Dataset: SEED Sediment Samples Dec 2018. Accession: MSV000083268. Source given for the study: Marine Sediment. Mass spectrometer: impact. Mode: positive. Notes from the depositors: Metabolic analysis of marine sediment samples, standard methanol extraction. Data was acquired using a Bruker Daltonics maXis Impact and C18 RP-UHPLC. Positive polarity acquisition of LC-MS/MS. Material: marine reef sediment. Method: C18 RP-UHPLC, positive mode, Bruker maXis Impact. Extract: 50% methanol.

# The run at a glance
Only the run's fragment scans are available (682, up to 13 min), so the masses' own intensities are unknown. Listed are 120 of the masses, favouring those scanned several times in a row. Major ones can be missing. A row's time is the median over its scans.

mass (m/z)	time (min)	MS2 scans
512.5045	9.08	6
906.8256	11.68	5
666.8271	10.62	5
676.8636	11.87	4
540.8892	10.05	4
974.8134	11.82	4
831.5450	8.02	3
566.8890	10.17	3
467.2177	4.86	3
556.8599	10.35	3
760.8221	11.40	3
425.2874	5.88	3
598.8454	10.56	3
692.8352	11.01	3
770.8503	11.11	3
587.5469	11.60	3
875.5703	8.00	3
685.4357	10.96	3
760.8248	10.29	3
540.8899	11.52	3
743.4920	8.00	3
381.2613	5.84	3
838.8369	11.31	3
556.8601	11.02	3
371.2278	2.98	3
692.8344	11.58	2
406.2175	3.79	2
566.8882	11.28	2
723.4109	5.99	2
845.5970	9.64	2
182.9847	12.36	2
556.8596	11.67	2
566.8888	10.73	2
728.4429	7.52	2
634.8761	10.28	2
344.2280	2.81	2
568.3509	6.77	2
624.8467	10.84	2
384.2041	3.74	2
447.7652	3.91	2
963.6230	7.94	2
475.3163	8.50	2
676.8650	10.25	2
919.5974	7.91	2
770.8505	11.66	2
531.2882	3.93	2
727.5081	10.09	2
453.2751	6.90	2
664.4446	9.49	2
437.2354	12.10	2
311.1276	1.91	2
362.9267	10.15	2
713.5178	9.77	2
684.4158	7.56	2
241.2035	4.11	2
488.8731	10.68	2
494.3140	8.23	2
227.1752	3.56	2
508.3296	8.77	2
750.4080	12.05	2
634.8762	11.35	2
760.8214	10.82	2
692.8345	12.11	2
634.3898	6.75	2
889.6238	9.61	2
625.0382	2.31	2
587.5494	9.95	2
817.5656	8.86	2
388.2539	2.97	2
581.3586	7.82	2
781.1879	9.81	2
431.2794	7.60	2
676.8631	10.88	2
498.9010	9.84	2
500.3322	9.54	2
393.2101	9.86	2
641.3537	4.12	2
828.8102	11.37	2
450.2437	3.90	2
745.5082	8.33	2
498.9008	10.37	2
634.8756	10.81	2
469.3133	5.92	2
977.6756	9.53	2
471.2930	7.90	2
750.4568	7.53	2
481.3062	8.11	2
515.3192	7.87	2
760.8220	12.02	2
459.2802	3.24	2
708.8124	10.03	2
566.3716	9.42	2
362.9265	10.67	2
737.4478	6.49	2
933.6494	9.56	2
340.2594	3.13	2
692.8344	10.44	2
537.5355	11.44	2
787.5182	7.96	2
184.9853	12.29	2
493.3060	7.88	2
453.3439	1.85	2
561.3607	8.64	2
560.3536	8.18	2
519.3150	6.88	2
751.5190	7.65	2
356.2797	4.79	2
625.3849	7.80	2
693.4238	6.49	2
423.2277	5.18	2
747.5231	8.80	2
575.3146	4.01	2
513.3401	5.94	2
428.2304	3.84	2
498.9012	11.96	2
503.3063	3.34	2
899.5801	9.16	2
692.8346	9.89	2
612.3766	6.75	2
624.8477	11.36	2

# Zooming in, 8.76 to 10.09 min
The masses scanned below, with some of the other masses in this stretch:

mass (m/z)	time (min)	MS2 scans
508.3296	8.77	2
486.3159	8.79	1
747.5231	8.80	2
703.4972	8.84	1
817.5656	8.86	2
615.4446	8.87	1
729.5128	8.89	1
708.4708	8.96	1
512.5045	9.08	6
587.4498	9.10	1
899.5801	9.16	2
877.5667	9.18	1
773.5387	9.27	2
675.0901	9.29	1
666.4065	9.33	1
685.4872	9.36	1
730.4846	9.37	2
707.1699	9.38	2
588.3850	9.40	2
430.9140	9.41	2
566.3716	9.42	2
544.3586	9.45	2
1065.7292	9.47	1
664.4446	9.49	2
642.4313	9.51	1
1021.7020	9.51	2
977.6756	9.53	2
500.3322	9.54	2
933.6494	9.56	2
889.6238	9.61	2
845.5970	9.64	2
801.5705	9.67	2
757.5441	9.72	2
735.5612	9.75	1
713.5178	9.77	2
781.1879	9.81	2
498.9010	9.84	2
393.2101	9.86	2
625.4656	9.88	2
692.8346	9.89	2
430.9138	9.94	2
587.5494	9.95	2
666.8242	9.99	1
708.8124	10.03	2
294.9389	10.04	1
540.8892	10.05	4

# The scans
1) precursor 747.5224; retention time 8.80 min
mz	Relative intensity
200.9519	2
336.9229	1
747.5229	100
Best ion formula, uncertain: C38H76NaO12+. This scan alone may not settle the call.
Candidates for C38H76O12 [M+Na]+, with the chance of each:
- 26% CCCCCCCCCCCCCCCCCC(=O)OCCOCCOCCOCCOCCOCCOCCOCCOCCOCCO
- 74% not listed

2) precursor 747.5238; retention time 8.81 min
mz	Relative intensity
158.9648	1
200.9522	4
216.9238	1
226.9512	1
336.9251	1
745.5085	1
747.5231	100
Best ion formula, uncertain: C38H76NaO12+. This scan alone may not settle the call.

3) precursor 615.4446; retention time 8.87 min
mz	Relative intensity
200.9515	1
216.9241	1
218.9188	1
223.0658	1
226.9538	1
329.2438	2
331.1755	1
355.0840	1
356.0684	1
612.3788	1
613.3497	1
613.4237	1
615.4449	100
Reads as siloxane background ion. This scan alone may not settle the call.

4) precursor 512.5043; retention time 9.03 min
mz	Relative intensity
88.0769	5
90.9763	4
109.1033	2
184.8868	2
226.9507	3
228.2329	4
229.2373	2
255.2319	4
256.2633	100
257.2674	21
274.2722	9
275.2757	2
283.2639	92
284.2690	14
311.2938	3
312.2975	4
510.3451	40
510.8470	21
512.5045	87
The ion is C32H66NO3+. This scan alone may not settle the call.
Peak formulas, by exact mass:
- 255.2319 = C16H31O2+
- 256.2633 = C16H34NO+
- 283.2639 = C18H35O2+
- 512.5045 = precursor

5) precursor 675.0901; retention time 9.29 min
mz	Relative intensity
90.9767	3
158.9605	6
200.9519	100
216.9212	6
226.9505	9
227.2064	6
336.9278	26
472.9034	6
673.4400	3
Reads as inorganic or metal-containing ion.

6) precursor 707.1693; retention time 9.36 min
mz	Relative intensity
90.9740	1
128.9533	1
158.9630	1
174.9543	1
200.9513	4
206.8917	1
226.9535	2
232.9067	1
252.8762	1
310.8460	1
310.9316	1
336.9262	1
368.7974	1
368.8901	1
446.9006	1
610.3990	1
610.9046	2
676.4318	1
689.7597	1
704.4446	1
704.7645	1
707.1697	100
Reads as siloxane background ion. This scan alone may not settle the call.

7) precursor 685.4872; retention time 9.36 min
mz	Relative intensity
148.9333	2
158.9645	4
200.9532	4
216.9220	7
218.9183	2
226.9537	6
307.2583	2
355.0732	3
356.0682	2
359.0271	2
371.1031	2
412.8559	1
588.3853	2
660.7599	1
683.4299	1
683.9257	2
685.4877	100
Reads as siloxane background ion. This scan alone may not settle the call.

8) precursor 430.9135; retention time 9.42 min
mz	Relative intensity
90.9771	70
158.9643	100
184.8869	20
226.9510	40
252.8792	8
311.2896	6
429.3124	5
Reads as salt cluster ion.

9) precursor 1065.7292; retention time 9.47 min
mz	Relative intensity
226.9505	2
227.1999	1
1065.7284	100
Best ion formula, uncertain: C56H105O18+. Another ion of the same compound would help confirm this.

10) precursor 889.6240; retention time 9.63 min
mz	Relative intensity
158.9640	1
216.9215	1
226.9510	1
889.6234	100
Best ion formula, uncertain: C46H90NaO14+. This scan alone may not settle the call.

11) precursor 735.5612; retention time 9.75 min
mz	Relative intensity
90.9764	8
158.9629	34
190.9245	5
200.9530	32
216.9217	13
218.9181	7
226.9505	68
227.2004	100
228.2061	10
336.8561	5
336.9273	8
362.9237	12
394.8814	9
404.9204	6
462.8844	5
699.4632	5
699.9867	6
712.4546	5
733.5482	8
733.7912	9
Best ion formula, uncertain: C40H79O11+. Another ion of the same compound would help confirm this. Some main peaks are unassigned, so the spectrum may be mixed.

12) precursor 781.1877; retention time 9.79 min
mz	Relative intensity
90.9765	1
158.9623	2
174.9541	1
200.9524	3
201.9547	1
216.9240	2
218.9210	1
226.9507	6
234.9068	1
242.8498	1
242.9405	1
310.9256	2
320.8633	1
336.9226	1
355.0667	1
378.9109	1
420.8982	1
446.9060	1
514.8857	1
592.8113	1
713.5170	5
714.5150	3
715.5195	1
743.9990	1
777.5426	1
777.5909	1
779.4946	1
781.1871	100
Reads as siloxane background ion. This scan alone may not settle the call.

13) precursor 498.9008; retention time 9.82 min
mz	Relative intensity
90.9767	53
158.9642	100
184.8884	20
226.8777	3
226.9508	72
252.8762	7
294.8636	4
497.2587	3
Reads as salt cluster ion.

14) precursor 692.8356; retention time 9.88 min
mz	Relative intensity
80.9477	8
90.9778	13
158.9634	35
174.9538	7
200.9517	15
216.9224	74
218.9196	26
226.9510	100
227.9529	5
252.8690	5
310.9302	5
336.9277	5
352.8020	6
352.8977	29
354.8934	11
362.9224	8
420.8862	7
Reads as inorganic or metal-containing ion.

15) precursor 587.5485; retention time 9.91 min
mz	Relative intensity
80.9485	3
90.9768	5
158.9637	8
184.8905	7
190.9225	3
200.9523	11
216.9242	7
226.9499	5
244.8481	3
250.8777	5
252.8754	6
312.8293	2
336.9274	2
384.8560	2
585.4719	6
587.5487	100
Reads as inorganic or metal-containing ion.

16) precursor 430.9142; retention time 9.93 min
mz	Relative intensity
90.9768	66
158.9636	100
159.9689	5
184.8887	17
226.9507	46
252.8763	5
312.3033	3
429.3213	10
Reads as salt cluster ion.

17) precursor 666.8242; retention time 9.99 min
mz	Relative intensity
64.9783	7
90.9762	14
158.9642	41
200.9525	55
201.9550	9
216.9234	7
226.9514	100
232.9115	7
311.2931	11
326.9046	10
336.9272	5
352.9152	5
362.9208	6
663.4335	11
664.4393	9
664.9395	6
Reads as inorganic or metal-containing ion.

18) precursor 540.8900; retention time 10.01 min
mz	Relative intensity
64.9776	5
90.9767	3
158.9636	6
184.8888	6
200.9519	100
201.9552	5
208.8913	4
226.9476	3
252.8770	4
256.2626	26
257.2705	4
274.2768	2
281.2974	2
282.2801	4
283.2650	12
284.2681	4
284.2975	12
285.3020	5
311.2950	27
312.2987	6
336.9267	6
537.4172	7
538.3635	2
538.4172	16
Reads as inorganic or metal-containing ion.

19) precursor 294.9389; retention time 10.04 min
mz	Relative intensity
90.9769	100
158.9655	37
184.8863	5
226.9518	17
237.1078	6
Reads as salt cluster ion.

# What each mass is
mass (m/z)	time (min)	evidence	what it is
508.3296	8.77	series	probably a PEG-type polymer or detergent, one of a series 44.026 Da apart in neutral mass
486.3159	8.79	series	probably a PEG-type polymer or detergent, one of a series 44.026 Da apart in neutral mass
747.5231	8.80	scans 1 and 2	tentatively C38H76NaO12+
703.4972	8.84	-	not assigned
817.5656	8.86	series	probably a PEG-type polymer or detergent, one of a series 44.026 Da apart in neutral mass
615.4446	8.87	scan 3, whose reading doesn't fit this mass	not assigned
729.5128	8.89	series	probably a PEG-type polymer or detergent, one of a series 44.026 Da apart in neutral mass
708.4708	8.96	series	probably a PEG-type polymer or detergent, one of a series 44.026 Da apart in neutral mass
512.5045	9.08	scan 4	probably C32H66NO3+
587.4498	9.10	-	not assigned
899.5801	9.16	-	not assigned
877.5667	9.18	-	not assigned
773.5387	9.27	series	probably a PEG-type polymer or detergent, one of a series 44.026 Da apart in neutral mass
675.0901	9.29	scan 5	probably an inorganic or metal-containing ion
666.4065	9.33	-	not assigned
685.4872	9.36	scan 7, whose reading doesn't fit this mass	probably a PEG-type polymer or detergent, one of a series 44.026 Da apart in neutral mass
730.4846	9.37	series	probably a PEG-type polymer or detergent, one of a series 44.026 Da apart in neutral mass
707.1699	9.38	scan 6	probably a siloxane background ion
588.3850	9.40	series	probably a PEG-type polymer or detergent, one of a series 44.026 Da apart in neutral mass
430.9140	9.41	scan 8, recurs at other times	probably a salt cluster ion (perhaps background, or a peak's tail)
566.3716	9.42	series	probably a PEG-type polymer or detergent, one of a series 44.026 Da apart in neutral mass
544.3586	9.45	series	probably a PEG-type polymer or detergent, one of a series 44.026 Da apart in neutral mass
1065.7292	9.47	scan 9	tentatively C56H105O18+, in a PEG-type series, so probably a contaminant
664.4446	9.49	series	probably a PEG-type polymer or detergent, one of a series 44.026 Da apart in neutral mass
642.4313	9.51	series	probably a PEG-type polymer or detergent, one of a series 44.026 Da apart in neutral mass
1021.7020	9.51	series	probably a PEG-type polymer or detergent, one of a series 44.026 Da apart in neutral mass
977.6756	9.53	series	probably a PEG-type polymer or detergent, one of a series 44.026 Da apart in neutral mass
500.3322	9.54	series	probably a PEG-type polymer or detergent, one of a series 44.026 Da apart in neutral mass
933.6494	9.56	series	probably a PEG-type polymer or detergent, one of a series 44.026 Da apart in neutral mass
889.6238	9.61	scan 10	tentatively C46H90NaO14+, in a PEG-type series, so probably a contaminant
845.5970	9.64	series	probably a PEG-type polymer or detergent, one of a series 44.026 Da apart in neutral mass
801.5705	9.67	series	probably a PEG-type polymer or detergent, one of a series 44.026 Da apart in neutral mass
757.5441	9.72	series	probably a PEG-type polymer or detergent, one of a series 44.026 Da apart in neutral mass
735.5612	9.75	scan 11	tentatively C40H79O11+ (the spectrum may be mixed)
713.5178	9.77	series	probably a PEG-type polymer or detergent, one of a series 44.026 Da apart in neutral mass
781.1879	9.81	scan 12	probably a siloxane background ion
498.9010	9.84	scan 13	probably a salt cluster ion
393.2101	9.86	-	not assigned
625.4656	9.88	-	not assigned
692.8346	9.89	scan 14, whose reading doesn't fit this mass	not assigned
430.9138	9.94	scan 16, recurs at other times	probably a salt cluster ion (perhaps background, or a peak's tail)
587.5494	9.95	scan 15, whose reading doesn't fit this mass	not assigned
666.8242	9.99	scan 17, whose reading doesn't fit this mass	not assigned
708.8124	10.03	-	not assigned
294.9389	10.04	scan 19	probably a salt cluster ion
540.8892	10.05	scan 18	probably an inorganic or metal-containing ion